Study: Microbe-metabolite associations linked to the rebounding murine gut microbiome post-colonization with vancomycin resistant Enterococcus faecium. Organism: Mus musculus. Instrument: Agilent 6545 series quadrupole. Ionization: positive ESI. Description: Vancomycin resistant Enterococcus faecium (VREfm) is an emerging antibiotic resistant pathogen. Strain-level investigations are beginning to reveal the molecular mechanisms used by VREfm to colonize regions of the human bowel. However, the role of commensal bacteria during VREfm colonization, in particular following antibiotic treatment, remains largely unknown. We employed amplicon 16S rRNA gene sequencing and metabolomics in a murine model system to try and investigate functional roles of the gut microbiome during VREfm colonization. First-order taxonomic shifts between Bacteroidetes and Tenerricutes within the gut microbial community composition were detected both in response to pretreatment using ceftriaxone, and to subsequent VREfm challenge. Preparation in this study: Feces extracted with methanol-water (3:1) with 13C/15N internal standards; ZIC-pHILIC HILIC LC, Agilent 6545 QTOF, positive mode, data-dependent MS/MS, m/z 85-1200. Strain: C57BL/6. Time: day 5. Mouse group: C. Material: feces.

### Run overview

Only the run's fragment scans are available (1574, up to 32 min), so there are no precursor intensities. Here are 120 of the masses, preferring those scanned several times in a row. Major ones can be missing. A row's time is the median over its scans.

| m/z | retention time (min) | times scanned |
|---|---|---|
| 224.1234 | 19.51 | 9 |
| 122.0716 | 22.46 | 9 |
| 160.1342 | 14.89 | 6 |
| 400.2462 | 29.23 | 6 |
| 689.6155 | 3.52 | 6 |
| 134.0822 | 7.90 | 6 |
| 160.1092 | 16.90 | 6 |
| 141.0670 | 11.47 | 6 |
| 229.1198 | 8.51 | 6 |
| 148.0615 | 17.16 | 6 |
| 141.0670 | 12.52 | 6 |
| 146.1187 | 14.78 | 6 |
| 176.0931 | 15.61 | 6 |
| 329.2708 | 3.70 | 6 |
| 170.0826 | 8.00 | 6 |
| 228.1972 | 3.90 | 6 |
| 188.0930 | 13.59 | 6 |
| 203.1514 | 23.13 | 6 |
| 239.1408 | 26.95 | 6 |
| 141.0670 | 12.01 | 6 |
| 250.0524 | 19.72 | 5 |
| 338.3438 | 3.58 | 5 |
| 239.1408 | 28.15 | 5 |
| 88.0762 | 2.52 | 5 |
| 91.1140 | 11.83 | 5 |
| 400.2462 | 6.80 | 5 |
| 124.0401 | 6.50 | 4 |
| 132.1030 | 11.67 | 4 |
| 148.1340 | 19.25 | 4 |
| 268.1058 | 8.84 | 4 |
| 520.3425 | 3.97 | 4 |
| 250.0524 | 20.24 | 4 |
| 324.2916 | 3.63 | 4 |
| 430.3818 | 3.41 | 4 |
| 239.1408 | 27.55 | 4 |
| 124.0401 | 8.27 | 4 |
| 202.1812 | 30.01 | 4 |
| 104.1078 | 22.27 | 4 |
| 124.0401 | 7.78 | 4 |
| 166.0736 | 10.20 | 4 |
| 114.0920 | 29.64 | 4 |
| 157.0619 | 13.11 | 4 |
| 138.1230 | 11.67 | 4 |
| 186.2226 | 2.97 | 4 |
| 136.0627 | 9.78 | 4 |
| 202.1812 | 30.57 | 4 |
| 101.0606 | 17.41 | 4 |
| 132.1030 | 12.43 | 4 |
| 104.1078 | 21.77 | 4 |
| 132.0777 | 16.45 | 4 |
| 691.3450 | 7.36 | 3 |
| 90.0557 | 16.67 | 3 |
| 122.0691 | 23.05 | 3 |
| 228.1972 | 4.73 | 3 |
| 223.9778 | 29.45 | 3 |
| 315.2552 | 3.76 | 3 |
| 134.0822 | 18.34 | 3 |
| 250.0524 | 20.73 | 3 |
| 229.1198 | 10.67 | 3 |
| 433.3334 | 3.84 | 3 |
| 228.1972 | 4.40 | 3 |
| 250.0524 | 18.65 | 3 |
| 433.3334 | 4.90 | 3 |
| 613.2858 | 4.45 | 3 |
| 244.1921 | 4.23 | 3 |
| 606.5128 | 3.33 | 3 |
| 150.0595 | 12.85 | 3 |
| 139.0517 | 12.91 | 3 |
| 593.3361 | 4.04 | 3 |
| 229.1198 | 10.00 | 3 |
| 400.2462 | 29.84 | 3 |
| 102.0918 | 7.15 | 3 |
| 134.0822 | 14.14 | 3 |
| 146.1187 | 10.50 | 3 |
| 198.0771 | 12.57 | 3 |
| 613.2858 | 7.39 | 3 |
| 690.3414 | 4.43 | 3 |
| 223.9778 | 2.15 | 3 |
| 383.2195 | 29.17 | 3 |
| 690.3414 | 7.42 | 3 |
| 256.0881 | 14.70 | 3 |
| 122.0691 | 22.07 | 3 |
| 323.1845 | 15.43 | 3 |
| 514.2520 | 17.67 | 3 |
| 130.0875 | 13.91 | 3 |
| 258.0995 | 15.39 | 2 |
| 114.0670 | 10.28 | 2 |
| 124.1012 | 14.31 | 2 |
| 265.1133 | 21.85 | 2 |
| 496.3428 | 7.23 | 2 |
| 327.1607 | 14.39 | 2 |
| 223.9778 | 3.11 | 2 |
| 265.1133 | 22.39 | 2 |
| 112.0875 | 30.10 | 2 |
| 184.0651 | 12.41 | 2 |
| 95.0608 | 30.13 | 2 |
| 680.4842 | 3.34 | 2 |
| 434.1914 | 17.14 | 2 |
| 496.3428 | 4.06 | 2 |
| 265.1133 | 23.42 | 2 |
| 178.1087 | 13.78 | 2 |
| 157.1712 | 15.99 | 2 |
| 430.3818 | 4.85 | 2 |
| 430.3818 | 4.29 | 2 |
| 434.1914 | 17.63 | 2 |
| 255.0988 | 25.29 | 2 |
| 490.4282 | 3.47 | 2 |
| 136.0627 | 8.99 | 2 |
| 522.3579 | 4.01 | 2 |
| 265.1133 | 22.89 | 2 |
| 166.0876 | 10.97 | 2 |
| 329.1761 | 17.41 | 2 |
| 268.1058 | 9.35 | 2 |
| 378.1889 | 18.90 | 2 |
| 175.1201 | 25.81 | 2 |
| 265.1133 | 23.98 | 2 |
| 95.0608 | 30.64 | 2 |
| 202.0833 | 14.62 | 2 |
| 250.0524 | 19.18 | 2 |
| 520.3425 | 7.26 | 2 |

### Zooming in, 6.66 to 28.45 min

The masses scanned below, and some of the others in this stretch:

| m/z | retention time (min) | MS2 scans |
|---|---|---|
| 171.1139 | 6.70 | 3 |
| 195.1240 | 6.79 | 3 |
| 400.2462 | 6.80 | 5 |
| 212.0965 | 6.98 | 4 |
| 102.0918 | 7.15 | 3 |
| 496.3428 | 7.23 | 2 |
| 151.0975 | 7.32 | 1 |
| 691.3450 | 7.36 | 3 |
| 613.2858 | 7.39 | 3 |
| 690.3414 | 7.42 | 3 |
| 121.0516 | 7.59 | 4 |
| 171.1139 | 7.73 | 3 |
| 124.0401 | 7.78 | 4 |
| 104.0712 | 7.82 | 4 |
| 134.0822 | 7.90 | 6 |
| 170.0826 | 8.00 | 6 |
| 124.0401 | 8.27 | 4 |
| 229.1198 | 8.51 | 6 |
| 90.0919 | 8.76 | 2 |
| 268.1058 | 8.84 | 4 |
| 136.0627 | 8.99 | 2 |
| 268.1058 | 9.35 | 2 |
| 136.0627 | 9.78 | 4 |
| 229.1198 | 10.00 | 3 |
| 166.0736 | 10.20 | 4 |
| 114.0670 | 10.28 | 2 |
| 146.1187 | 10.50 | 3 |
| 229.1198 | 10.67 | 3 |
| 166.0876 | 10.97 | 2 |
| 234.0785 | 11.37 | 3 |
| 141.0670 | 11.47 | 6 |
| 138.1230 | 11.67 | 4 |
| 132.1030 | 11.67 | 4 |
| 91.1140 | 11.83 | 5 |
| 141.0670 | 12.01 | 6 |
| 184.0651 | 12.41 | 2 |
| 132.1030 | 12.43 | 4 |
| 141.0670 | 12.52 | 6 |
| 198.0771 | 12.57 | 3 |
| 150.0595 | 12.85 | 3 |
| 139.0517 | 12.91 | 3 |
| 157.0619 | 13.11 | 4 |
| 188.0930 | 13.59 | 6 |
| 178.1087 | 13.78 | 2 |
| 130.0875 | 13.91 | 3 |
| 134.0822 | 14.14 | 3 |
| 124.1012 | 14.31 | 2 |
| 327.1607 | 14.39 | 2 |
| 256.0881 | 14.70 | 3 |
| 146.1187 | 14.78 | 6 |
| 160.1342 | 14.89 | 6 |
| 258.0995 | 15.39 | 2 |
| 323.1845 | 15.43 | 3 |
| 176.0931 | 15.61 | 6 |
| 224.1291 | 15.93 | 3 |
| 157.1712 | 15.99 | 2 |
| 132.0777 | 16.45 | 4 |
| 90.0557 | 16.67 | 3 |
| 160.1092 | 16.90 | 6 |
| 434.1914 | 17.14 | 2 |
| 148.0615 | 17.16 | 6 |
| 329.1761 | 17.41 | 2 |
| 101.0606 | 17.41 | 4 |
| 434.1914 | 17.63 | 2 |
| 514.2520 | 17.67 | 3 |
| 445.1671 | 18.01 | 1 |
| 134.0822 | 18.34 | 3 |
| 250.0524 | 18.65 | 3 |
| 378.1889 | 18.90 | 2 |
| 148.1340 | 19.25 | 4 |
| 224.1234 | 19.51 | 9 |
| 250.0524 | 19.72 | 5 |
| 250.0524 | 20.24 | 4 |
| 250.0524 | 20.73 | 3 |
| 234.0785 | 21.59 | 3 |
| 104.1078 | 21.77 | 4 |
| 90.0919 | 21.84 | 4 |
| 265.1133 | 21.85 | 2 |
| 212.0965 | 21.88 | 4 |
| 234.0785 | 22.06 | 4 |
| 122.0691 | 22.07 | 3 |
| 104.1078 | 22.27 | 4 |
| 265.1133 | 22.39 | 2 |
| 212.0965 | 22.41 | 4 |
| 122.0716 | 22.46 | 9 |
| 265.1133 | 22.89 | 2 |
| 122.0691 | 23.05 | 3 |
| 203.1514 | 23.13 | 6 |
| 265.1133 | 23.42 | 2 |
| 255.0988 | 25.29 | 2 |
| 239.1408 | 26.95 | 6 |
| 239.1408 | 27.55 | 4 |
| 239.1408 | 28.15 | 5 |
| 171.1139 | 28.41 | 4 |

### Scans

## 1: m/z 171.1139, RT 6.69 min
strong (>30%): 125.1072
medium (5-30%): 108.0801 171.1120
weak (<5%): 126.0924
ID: Ion C8H15N2O2+, likely [M+H]+ of C8H14N2O2; structure open. Class: Carboxylic acids and derivatives.
Peaks:
m/z 171.1120 precursor
m/z 125.1072 C7H13N2+ (loss of CH2O2)
m/z 108.0801 C7H10N+ (loss of CH5NO2)

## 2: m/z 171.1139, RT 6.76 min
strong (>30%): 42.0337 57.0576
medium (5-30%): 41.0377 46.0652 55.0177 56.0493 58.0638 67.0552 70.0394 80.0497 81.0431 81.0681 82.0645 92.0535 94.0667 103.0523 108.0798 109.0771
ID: Ion C8H15N2O2+, likely [M+H]+ of C8H14N2O2; structure open. Class: Carboxylic acids and derivatives. A better scan would help confirm this.
Peaks:
m/z 108.0798 C7H10N+ (loss of CH5NO2)
m/z 82.0645 C5H8N+ (loss of C3H7NO2)
m/z 80.0497 C5H6N+ (loss of C3H9NO2)
m/z 56.0493 C3H6N+ (loss of C5H9NO2)
m/z 55.0177 C3H3O+ (loss of C5H12N2O)
m/z 46.0652 C2H8N+ (loss of C6H7NO2)
m/z 42.0337 C2H4N+ (loss of C6H11NO2)
m/z 41.0377 C3H5+ (loss of C5H10N2O2)

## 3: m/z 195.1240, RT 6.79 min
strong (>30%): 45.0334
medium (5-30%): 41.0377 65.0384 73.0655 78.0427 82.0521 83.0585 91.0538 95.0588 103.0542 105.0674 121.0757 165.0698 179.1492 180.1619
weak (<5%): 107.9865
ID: Ion C8H19O5+, likely [M+H]+ of C8H18O5; structure open.
Peaks:
m/z 91.0538 C7H7+
m/z 73.0655 C4H9O+ (loss of C4H10O4)
m/z 65.0384 C5H5+
m/z 45.0334 C2H5O+ (loss of C6H14O4)
m/z 41.0377 C3H5+

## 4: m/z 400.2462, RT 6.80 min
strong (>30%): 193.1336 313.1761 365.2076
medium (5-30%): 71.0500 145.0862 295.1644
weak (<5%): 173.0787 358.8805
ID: Ion C19H34N3O6+, likely [M+NH4]+ of C19H30N2O6; structure open. A better scan would help confirm this.
Peaks:
m/z 365.2076 C19H29N2O5+ (loss of H2O + NH3)
m/z 313.1761 C15H25N2O5+ (loss of C4H9NO)
m/z 295.1644 C15H23N2O4+ (loss of C4H11NO2)
m/z 193.1336 C11H17N2O+
m/z 145.0862 C7H13O3+
m/z 71.0500 C4H7O+

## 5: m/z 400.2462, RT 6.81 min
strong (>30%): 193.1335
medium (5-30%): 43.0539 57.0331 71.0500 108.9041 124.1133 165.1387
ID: Ion C19H34N3O6+, likely [M+NH4]+ of C19H30N2O6; structure open. A better scan would help confirm this.
Peaks:
m/z 193.1335 C11H17N2O+
m/z 165.1387 C10H17N2+
m/z 71.0500 C4H7O+
m/z 57.0331 C3H5O+
m/z 43.0539 C3H7+

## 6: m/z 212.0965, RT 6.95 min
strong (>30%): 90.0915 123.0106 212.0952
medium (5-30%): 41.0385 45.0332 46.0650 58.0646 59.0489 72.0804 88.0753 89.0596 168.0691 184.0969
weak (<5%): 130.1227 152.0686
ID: Composition C7H18NO4S+; not identified further. Class: Organic sulfonic acids and derivatives.
Peaks:
m/z 212.0952 precursor
m/z 168.0691 C5H14NO3S+ (loss of C2H4O)
m/z 130.1227 C7H16NO+ (loss of H2O3S)
m/z 123.0106 C3H7O3S+ (loss of C4H11NO)
m/z 90.0915 C4H12NO+ (loss of C3H6O3S)
m/z 89.0596 C4H9O2+ (loss of C3H9NO2S)
m/z 88.0753 C4H10NO+ (loss of C3H8O3S)
m/z 72.0804 C4H10N+ (loss of C3H8O4S)
m/z 59.0489 C3H7O+ (loss of C4H11NO3S)
m/z 58.0646 C3H8N+ (loss of C4H10O4S)
m/z 46.0650 C2H8N+ (loss of C5H10O4S)
m/z 45.0332 C2H5O+ (loss of C5H13NO3S)
m/z 41.0385 C3H5+

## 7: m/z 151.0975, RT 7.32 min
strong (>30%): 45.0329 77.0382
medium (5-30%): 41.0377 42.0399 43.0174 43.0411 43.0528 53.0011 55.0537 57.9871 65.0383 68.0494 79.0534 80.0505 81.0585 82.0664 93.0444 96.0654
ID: Ion C6H15O4+, likely [M+H]+ of C6H14O4; structure open.

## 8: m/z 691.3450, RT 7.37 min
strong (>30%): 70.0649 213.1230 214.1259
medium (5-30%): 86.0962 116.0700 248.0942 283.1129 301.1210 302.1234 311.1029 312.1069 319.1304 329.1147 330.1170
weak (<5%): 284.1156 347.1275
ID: Ion formula probably C30H52N5O11S+. What was isolated is the M+1 isotope of that ion.

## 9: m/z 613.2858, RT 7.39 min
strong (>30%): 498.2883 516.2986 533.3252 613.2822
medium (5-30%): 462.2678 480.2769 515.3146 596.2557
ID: Tentatively 3-Sulfocholyltaurine, CC(CCC(=O)NCCS(=O)(=O)O)C1CCC2C3C(O)CC4CC(OS(=O)(=O)O)CCC4(C)C3CC(O)C12C or a related isomer (C26H45NO10S2, [M+NH4]+). Class: Steroids and steroid derivatives.
Peaks:
m/z 613.2822 precursor
m/z 596.2557 C26H46NO10S2+ (loss of NH3)
m/z 533.3252 C26H49N2O7S+ (loss of SO3)
m/z 516.2986 C26H46NO7S+ (loss of H3NO3S)
m/z 515.3146 C26H47N2O6S+ (loss of H2O4S)
m/z 462.2678 C22H40NO9+ (loss of C4H9NOS2)
Possible structures for C26H45NO10S2 [M+NH4]+ (probability):
3-Sulfocholyltaurine, CC(CCC(=O)NCCS(=O)(=O)O)C1CCC2C3C(O)CC4CC(OS(=O)(=O)O)CCC4(C)C3CC(O)C12C: 0.19
CC(CCC(=O)NCCS(=O)(=O)O)C1CCC2C3C(OS(=O)(=O)O)CC4CC(O)CCC4(C)C3CC(O)C12C: 0.10
CC(CCC(=O)NCCS(=O)(=O)O)C1CCC2C3C(OS(=O)(=O)O)C(O)C4CC(O)CCC4(C)C3CCC12C: 0.04
not listed: 0.67

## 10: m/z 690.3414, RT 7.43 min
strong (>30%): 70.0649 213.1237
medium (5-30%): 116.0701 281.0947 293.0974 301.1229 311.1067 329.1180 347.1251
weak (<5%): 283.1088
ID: Ion C30H52N5O11S+, likely [M+H]+ of C30H51N5O11S; structure open.
Peaks:
m/z 329.1180 C10H21N2O10+
m/z 311.1067 C22H15O2+
m/z 293.0974 C10H17N2O8+
m/z 281.0947 C13H17N2O3S+
m/z 213.1237 C10H17N2O3+
m/z 116.0701 C5H10NO2+
m/z 70.0649 C4H8N+
Possible structures for C30H51N5O11S [M+H]+ (probability):
CSCCC(NCC(=O)C(O)C(O)C(O)CO)C(=O)NC(C)C(=O)NC(CC(C)C)C(=O)N1CCCC1C(=O)N1CCCC1C(=O)O (in silico): 0.20
not listed: 0.80

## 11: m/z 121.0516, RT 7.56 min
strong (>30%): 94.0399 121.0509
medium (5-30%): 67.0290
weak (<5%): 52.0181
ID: Likely Purine, c1ncc2nc[nH]c2n1 (C5H4N4, [M+H]+).
Peaks:
m/z 121.0509 precursor
m/z 94.0399 C4H4N3+ (loss of HCN)
m/z 67.0290 C3H3N2+ (loss of C2H2N2)
m/z 52.0181 C3H2N+ (loss of C2H3N3)
Possible structures for C5H4N4 [M+H]+ (probability):
Purine, c1ncc2nc[nH]c2n1: 0.86
not listed: 0.14

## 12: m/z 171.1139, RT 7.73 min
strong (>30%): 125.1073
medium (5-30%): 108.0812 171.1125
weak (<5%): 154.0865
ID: Ion C8H15N2O2+, likely [M+H]+ of C8H14N2O2; structure open. Class: Carboxylic acids and derivatives.
Peaks:
m/z 171.1125 precursor
m/z 154.0865 C8H12NO2+ (loss of NH3)
m/z 125.1073 C7H13N2+ (loss of CH2O2)
m/z 108.0812 C7H10N+ (loss of CH5NO2)

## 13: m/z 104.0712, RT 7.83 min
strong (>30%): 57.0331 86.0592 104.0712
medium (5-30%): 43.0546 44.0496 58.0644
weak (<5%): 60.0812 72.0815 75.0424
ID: Tentatively 3-aminoisobutanoic acid, CC(CN)C(=O)O or a related isomer (C4H9NO2, [M+H]+).
Peaks:
m/z 104.0712 precursor
m/z 86.0592 C4H8NO+ (loss of H2O)
m/z 60.0812 C3H10N+ (loss of CO2)
m/z 58.0644 C3H8N+ (loss of CH2O2)
m/z 57.0331 C3H5O+ (loss of CH5NO)
m/z 44.0496 C2H6N+ (loss of C2H4O2)
m/z 43.0546 C3H7+ (loss of CH3NO2)
Possible structures for C4H9NO2 [M+H]+ (probability):
3-aminoisobutanoic acid, CC(CN)C(=O)O: 0.39
not listed: 0.61

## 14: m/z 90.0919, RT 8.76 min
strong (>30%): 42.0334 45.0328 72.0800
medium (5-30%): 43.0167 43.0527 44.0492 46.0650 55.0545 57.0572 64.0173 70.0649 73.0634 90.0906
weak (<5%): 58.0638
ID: Tentatively Dimethylethanolamine, CN(C)CCO (C4H11NO, [M+H]+).
Peaks:
m/z 90.0906 precursor
m/z 72.0800 C4H10N+ (loss of H2O)
m/z 55.0545 C4H7+ (loss of H2O + NH3)
m/z 46.0650 C2H8N+ (loss of C2H4O)
m/z 45.0328 C2H5O+ (loss of C2H7N)
m/z 44.0492 C2H6N+ (loss of C2H6O)
m/z 42.0334 C2H4N+
Possible structures for C4H11NO [M+H]+ (probability):
Dimethylethanolamine, CN(C)CCO: 0.56
3-aminobutan-2-ol, CC(N)C(C)O: 0.15
not listed: 0.29

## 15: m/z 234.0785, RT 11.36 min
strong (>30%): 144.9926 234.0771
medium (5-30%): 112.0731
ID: Ion C7H17NNaO4S+, likely [M+Na]+ of C7H17NO4S; structure open. Class: Organic sulfonic acids and derivatives.
Peaks:
m/z 234.0771 precursor
m/z 144.9926 C3H6NaO3S+ (loss of C4H11NO)
m/z 112.0731 C4H11NNaO+ (loss of C3H6O3S)
Possible structures for C7H17NO4S [M+Na]+ (probability):
C[N+](C)(CCO)CCCS(=O)(=O)[O-]: 0.32
not listed: 0.68

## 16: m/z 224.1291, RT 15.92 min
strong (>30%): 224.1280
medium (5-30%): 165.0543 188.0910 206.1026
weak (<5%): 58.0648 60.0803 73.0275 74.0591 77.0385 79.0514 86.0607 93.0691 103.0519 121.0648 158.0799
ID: Composition C12H18NO3+; not identified further. A better scan would help confirm this.

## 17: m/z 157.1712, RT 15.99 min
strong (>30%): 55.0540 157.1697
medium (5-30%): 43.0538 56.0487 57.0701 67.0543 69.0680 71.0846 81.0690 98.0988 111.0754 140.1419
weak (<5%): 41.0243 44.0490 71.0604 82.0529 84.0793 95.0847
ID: Ion formula probably C9H21N2+.
Peaks:
m/z 157.1697 precursor
m/z 81.0690 C6H9+
m/z 71.0846 C5H11+ (loss of C4H10N2)
m/z 71.0604 C3H7N2+ (loss of C6H14)
m/z 67.0543 C5H7+
m/z 57.0701 C4H9+ (loss of C5H12N2)
m/z 56.0487 C3H6N+ (loss of C6H15N)
m/z 55.0540 C4H7+ (loss of C5H14N2)
m/z 44.0490 C2H6N+ (loss of C7H15N)
m/z 43.0538 C3H7+ (loss of C6H14N2)

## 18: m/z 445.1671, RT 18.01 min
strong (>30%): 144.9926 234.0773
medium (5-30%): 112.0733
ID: Ion formula probably C14H34N2NaO8S2+.
Peaks:
m/z 234.0773 C7H17NNaO4S+
m/z 112.0733 C4H11NNaO+

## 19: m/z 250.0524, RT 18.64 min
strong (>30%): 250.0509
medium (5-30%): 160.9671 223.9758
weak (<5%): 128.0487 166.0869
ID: Reads as inorganic or metal-containing ion.

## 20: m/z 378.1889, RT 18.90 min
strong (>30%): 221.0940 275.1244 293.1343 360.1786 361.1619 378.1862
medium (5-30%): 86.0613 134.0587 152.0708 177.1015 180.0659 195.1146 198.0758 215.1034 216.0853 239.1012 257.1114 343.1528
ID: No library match. No formula scored well. Fragments with one fitting formula: 152.0708 C8H10NO2+.

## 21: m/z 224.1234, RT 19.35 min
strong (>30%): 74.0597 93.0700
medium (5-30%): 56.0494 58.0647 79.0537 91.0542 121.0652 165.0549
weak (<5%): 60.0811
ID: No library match. No formula scored well. Fragments with one fitting formula: 93.0700 C7H9+, 91.0542 C7H7+, 74.0597 C3H8NO+, 58.0647 C3H8N+, 56.0494 C3H6N+.

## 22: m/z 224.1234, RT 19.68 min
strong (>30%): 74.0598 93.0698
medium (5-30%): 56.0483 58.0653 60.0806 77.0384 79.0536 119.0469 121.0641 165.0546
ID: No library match. No formula scored well. Fragments with one fitting formula: 93.0698 C7H9+, 74.0598 C3H8NO+, 60.0806 C3H10N+, 58.0653 C3H8N+.

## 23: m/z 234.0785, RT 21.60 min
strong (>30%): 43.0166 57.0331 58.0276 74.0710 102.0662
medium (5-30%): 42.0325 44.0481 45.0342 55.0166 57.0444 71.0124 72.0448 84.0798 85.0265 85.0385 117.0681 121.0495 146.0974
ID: Ion formula probably C7H17NNaO4S+. A better scan would help confirm this.

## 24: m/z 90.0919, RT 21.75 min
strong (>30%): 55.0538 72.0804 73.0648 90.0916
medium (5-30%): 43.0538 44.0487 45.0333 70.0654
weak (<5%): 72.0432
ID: Tentatively Dimethylethanolamine, CN(C)CCO (C4H11NO, [M+H]+).
Peaks:
m/z 90.0916 precursor
m/z 73.0648 C4H9O+ (loss of NH3)
m/z 72.0804 C4H10N+ (loss of H2O)
m/z 55.0538 C4H7+ (loss of H2O + NH3)
m/z 45.0333 C2H5O+ (loss of C2H7N)
m/z 44.0487 C2H6N+ (loss of C2H6O)
m/z 43.0538 C3H7+ (loss of CH5NO)
Possible structures for C4H11NO [M+H]+ (probability):
Dimethylethanolamine, CN(C)CCO: 0.56
3-aminobutan-2-ol, CC(N)C(C)O: 0.15
not listed: 0.29

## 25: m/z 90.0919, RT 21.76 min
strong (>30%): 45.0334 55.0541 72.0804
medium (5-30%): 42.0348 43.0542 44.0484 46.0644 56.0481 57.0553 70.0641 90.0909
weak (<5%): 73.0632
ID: Tentatively Dimethylethanolamine, CN(C)CCO (C4H11NO, [M+H]+).
Peaks:
m/z 90.0909 precursor
m/z 72.0804 C4H10N+ (loss of H2O)
m/z 55.0541 C4H7+ (loss of H2O + NH3)
m/z 46.0644 C2H8N+ (loss of C2H4O)
m/z 45.0334 C2H5O+ (loss of C2H7N)
m/z 43.0542 C3H7+ (loss of CH5NO)
Possible structures for C4H11NO [M+H]+ (probability):
Dimethylethanolamine, CN(C)CCO: 0.57
3-aminobutan-2-ol, CC(N)C(C)O: 0.15
not listed: 0.28

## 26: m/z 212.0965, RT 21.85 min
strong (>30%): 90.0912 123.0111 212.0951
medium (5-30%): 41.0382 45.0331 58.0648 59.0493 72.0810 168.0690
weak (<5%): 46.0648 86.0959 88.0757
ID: Composition C7H18NO4S+; not identified further. Class: Organic sulfonic acids and derivatives.
Peaks:
m/z 212.0951 precursor
m/z 168.0690 C5H14NO3S+ (loss of C2H4O)
m/z 123.0111 C3H7O3S+ (loss of C4H11NO)
m/z 90.0912 C4H12NO+ (loss of C3H6O3S)
m/z 88.0757 C4H10NO+ (loss of C3H8O3S)
m/z 86.0959 C5H12N+ (loss of C2H6O4S)
m/z 72.0810 C4H10N+ (loss of C3H8O4S)
m/z 59.0493 C3H7O+ (loss of C4H11NO3S)
m/z 58.0648 C3H8N+ (loss of C4H10O4S)
m/z 46.0648 C2H8N+ (loss of C5H10O4S)
m/z 45.0331 C2H5O+ (loss of C5H13NO3S)
m/z 41.0382 C3H5+

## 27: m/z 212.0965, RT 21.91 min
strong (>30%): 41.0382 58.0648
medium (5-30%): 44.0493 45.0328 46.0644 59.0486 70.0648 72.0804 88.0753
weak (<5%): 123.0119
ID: Likely C[N+](C)(CCO)CCCS(=O)(=O)[O-] (C7H18NO4S, [M]+).
Peaks:
m/z 123.0119 C3H7O3S+ (loss of C4H11NO)
m/z 88.0753 C4H10NO+ (loss of C3H8O3S)
m/z 72.0804 C4H10N+ (loss of C3H8O4S)
m/z 70.0648 C4H8N+
m/z 59.0486 C3H7O+ (loss of C4H11NO3S)
m/z 58.0648 C3H8N+ dimethyliminium
m/z 46.0644 C2H8N+ (loss of C5H10O4S)
m/z 45.0328 C2H5O+ (loss of C5H13NO3S)
m/z 44.0493 C2H6N+ (loss of C5H12O4S)
m/z 41.0382 C3H5+
Possible structures for C7H17NO4S [M]+ (probability):
C[N+](C)(CCO)CCCS(=O)(=O)[O-]: 0.81
not listed: 0.19

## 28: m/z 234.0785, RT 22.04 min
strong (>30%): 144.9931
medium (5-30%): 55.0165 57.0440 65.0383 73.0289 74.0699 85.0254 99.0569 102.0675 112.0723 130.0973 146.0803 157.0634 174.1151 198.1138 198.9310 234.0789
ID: Tentatively C[N+](C)(CCO)CCCS(=O)(=O)[O-] (C7H17NO4S, [M+Na]+). Class: Organic sulfonic acids and derivatives.
Peaks:
m/z 234.0789 precursor
m/z 146.0803 C6H12NO3+
m/z 144.9931 C3H6NaO3S+ (loss of C4H11NO)
m/z 112.0723 C4H11NNaO+ (loss of C3H6O3S)
m/z 85.0254 C2H6NaO2+ (loss of C5H11NO2S)
m/z 73.0289 C3H5O2+
m/z 65.0383 C5H5+
Possible structures for C7H17NO4S [M+Na]+ (probability):
C[N+](C)(CCO)CCCS(=O)(=O)[O-]: 0.61
not listed: 0.39

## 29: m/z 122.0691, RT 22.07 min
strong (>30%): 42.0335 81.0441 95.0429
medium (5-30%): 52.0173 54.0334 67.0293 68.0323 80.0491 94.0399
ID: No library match. No formula scored well. Fragments with one fitting formula: 80.0491 C5H6N+, 54.0334 C3H4N+, 42.0335 C2H4N+.

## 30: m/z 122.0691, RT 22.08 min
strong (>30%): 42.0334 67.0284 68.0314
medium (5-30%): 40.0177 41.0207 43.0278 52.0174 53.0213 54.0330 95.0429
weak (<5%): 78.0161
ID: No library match. No formula scored well. Fragments with one fitting formula: 42.0334 C2H4N+, 40.0177 C2H2N+.

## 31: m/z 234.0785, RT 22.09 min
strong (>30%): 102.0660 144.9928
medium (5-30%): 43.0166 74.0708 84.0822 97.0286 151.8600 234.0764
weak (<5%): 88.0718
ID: Ion C7H17NNaO4S+, likely [M+Na]+ of C7H17NO4S; structure open. Class: Organic sulfonic acids and derivatives. A better scan would help confirm this.
Peaks:
m/z 234.0764 precursor
m/z 144.9928 C3H6NaO3S+ (loss of C4H11NO)
m/z 97.0286 C5H5O2+
Possible structures for C7H17NO4S [M+Na]+ (probability):
C[N+](C)(CCO)CCCS(=O)(=O)[O-]: 0.37
not listed: 0.63

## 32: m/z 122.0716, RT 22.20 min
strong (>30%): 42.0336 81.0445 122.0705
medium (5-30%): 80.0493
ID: Ion formula probably C6H8N3+.
Peaks:
m/z 122.0705 precursor
m/z 81.0445 C4H5N2+ (loss of C2H3N)
m/z 80.0493 C5H6N+ (loss of CH2N2)
m/z 42.0336 C2H4N+ (loss of C4H4N2)

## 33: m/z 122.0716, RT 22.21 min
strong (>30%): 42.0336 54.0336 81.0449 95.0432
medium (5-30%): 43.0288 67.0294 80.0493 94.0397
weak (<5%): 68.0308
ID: Ion formula probably C6H8N3+.
Peaks:
m/z 94.0397 C4H4N3+ (loss of C2H4)
m/z 81.0449 C4H5N2+ (loss of C2H3N)
m/z 80.0493 C5H6N+ (loss of CH2N2)
m/z 67.0294 C3H3N2+ (loss of C3H5N)
m/z 54.0336 C3H4N+ (loss of C3H4N2)
m/z 42.0336 C2H4N+ (loss of C4H4N2)

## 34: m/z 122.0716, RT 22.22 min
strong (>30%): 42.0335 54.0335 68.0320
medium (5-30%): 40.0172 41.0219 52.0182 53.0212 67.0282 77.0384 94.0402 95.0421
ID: Ion C6H8N3+, likely [M+H]+ of C6H7N3; structure open.
Peaks:
m/z 94.0402 C4H4N3+ (loss of C2H4)
m/z 67.0282 C3H3N2+ (loss of C3H5N)
m/z 54.0335 C3H4N+ (loss of C3H4N2)
m/z 52.0182 C3H2N+ (loss of C3H6N2)
m/z 42.0335 C2H4N+ (loss of C4H4N2)
m/z 40.0172 C2H2N+ (loss of C4H6N2)

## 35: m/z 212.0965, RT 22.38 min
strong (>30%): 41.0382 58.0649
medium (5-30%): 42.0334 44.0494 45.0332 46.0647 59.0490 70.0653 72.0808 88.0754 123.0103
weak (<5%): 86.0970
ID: Likely C[N+](C)(CCO)CCCS(=O)(=O)[O-] (C7H18NO4S, [M]+). Class: Organic sulfonic acids and derivatives.
Peaks:
m/z 123.0103 C3H7O3S+ (loss of C4H11NO)
m/z 88.0754 C4H10NO+ (loss of C3H8O3S)
m/z 86.0970 C5H12N+ (loss of C2H6O4S)
m/z 72.0808 C4H10N+ (loss of C3H8O4S)
m/z 70.0653 C4H8N+
m/z 59.0490 C3H7O+ (loss of C4H11NO3S)
m/z 58.0649 C3H8N+ dimethyliminium
m/z 46.0647 C2H8N+ (loss of C5H10O4S)
m/z 45.0332 C2H5O+ (loss of C5H13NO3S)
m/z 44.0494 C2H6N+ (loss of C5H12O4S)
m/z 42.0334 C2H4N+
m/z 41.0382 C3H5+
Possible structures for C7H17NO4S [M]+ (probability):
C[N+](C)(CCO)CCCS(=O)(=O)[O-]: 0.81
not listed: 0.19

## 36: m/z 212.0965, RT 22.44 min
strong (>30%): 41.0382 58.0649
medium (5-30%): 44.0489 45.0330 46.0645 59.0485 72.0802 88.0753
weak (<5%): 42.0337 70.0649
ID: Likely C[N+](C)(CCO)CCCS(=O)(=O)[O-] (C7H18NO4S, [M]+). Class: Organic sulfonic acids and derivatives.
Peaks:
m/z 88.0753 C4H10NO+ (loss of C3H8O3S)
m/z 72.0802 C4H10N+ (loss of C3H8O4S)
m/z 70.0649 C4H8N+
m/z 59.0485 C3H7O+ (loss of C4H11NO3S)
m/z 58.0649 C3H8N+ dimethyliminium
m/z 46.0645 C2H8N+ (loss of C5H10O4S)
m/z 45.0330 C2H5O+ (loss of C5H13NO3S)
m/z 44.0489 C2H6N+ (loss of C5H12O4S)
m/z 42.0337 C2H4N+
m/z 41.0382 C3H5+
Possible structures for C7H17NO4S [M]+ (probability):
C[N+](C)(CCO)CCCS(=O)(=O)[O-]: 0.81
not listed: 0.19

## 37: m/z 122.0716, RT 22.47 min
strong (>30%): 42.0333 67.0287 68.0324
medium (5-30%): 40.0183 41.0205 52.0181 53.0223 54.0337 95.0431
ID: Ion C6H8N3+, likely [M+H]+ of C6H7N3; structure open.
Peaks:
m/z 67.0287 C3H3N2+ (loss of C3H5N)
m/z 54.0337 C3H4N+ (loss of C3H4N2)
m/z 52.0181 C3H2N+ (loss of C3H6N2)
m/z 42.0333 C2H4N+ (loss of C4H4N2)
m/z 40.0183 C2H2N+ (loss of C4H6N2)

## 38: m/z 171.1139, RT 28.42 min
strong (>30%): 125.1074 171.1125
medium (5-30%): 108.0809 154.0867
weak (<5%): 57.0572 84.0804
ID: Ion C8H15N2O2+, likely [M+H]+ of C8H14N2O2; structure open. Class: Carboxylic acids and derivatives.
Peaks:
m/z 171.1125 precursor
m/z 154.0867 C8H12NO2+ (loss of NH3)
m/z 125.1074 C7H13N2+ (loss of CH2O2)
m/z 108.0809 C7H10N+ (loss of CH5NO2)
m/z 84.0804 C5H10N+ (loss of C3H5NO2)

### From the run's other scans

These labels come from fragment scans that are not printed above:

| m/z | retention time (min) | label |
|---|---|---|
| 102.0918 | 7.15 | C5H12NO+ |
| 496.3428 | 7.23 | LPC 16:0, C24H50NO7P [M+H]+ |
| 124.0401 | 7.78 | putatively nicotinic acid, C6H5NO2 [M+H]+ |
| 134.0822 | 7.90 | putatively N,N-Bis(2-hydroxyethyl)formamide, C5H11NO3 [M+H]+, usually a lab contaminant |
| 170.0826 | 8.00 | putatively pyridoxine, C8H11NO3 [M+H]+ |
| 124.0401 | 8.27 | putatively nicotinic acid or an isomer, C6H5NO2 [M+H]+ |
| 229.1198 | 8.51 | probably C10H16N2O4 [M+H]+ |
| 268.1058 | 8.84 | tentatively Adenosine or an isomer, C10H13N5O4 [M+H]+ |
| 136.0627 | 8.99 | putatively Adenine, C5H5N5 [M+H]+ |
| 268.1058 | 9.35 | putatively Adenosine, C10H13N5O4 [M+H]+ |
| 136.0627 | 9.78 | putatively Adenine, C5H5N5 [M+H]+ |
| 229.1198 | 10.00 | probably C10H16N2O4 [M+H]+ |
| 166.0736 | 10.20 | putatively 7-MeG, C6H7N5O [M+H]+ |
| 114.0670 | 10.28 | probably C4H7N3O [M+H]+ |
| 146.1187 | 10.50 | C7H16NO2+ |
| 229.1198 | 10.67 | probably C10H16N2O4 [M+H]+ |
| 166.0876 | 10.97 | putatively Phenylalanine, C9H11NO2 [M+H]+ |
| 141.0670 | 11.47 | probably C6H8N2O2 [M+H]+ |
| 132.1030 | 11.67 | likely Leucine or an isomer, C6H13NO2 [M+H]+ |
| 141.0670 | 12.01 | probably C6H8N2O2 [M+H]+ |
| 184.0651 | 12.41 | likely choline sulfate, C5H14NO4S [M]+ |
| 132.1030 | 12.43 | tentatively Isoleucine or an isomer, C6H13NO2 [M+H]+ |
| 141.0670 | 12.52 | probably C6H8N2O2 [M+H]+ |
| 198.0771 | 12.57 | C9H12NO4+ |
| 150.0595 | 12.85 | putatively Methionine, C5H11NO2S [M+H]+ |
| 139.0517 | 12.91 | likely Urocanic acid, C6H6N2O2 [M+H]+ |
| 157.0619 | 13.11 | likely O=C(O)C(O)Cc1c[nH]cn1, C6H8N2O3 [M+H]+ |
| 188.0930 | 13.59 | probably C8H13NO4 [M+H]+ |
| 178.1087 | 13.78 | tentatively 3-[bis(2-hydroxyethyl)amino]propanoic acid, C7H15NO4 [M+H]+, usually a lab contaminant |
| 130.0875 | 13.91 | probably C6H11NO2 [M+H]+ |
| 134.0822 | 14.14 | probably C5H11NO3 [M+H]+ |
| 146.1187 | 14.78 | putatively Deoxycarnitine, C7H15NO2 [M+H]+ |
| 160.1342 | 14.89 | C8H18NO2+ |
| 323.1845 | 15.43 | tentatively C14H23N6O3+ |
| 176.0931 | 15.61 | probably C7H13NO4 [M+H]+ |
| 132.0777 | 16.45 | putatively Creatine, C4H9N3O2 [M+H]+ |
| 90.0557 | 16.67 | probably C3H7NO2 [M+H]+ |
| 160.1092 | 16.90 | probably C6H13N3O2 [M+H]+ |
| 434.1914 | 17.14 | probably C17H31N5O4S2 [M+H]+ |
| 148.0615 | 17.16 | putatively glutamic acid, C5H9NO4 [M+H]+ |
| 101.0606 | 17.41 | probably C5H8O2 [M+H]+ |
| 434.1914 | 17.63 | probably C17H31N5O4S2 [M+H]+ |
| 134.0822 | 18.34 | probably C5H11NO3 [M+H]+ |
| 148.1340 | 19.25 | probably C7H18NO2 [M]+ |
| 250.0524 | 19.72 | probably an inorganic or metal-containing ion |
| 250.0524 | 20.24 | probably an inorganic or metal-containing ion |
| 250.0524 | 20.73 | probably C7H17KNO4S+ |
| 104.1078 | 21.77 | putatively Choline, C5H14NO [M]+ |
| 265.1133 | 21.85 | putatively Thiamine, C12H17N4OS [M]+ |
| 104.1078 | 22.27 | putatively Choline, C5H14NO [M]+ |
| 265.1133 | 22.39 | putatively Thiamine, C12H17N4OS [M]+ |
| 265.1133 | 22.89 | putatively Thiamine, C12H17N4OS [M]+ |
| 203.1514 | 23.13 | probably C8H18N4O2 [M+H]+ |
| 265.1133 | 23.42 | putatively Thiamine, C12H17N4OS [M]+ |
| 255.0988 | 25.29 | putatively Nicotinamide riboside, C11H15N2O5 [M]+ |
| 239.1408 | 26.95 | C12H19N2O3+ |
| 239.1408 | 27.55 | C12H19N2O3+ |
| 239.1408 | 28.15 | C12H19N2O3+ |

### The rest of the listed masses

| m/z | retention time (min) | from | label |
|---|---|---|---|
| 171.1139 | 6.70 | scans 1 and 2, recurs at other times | probably C8H14N2O2 [M+H]+ (perhaps background, or a peak's tail) |
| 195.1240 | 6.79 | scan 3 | probably C8H18O5 [M+H]+ |
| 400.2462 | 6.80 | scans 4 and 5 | probably C19H30N2O6 [M+NH4]+ |
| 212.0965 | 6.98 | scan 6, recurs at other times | C7H18NO4S+ (perhaps background, or a peak's tail) |
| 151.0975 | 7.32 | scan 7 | probably C6H14O4 [M+H]+ |
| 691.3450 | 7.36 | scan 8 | perhaps an isotope peak of C30H52N5O11S+ |
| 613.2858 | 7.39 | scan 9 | tentatively 3-Sulfocholyltaurine or an isomer, C26H45NO10S2 [M+NH4]+ |
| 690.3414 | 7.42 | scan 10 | probably C30H51N5O11S [M+H]+ |
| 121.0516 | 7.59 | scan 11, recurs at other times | likely Purine, C5H4N4 [M+H]+ (perhaps background, or a peak's tail) |
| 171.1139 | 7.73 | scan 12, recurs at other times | probably C8H14N2O2 [M+H]+ (perhaps background, or a peak's tail) |
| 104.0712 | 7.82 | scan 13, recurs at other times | tentatively 3-aminoisobutanoic acid or an isomer, C4H9NO2 [M+H]+ (perhaps background, or a peak's tail) |
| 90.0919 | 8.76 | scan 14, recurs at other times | tentatively Dimethylethanolamine, C4H11NO [M+H]+ (perhaps background, or a peak's tail) |
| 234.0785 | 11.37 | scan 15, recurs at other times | probably C7H17NO4S [M+Na]+ (perhaps background, or a peak's tail) |
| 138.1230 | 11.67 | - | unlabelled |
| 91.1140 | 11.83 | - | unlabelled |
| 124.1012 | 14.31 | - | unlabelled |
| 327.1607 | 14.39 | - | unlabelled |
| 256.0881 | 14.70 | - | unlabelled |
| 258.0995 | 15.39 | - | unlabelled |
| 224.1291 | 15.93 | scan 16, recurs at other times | probably C12H18NO3+ (perhaps background, or a peak's tail) |
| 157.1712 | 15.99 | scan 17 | tentatively C9H21N2+ |
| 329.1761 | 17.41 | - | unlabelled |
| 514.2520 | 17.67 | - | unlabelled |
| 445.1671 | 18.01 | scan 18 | tentatively C14H34N2NaO8S2+ |
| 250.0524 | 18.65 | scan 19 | probably an inorganic or metal-containing ion |
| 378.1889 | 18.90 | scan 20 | unlabelled |
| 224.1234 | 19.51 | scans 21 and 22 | unlabelled |
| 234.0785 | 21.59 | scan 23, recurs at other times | tentatively C7H17NNaO4S+ (perhaps background, or a peak's tail) |
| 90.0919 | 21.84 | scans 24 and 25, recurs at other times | tentatively Dimethylethanolamine, C4H11NO [M+H]+ (perhaps background, or a peak's tail) |
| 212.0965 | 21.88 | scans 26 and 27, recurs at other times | likely C[N+](C)(CCO)CCCS(=O)(=O)[O-], C7H18NO4S [M]+, usually a lab contaminant (perhaps background, or a peak's tail) |
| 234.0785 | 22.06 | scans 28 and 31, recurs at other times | tentatively C[N+](C)(CCO)CCCS(=O)(=O)[O-], C7H17NO4S [M+Na]+, usually a lab contaminant (perhaps background, or a peak's tail) |
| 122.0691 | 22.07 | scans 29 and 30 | unlabelled |
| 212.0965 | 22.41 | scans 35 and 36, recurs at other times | likely C[N+](C)(CCO)CCCS(=O)(=O)[O-], C7H18NO4S [M]+, usually a lab contaminant (perhaps background, or a peak's tail) |
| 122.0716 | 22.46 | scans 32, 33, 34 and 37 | probably C6H7N3 [M+H]+ |
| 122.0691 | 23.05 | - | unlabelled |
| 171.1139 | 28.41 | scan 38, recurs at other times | probably C8H14N2O2 [M+H]+ (perhaps background, or a peak's tail) |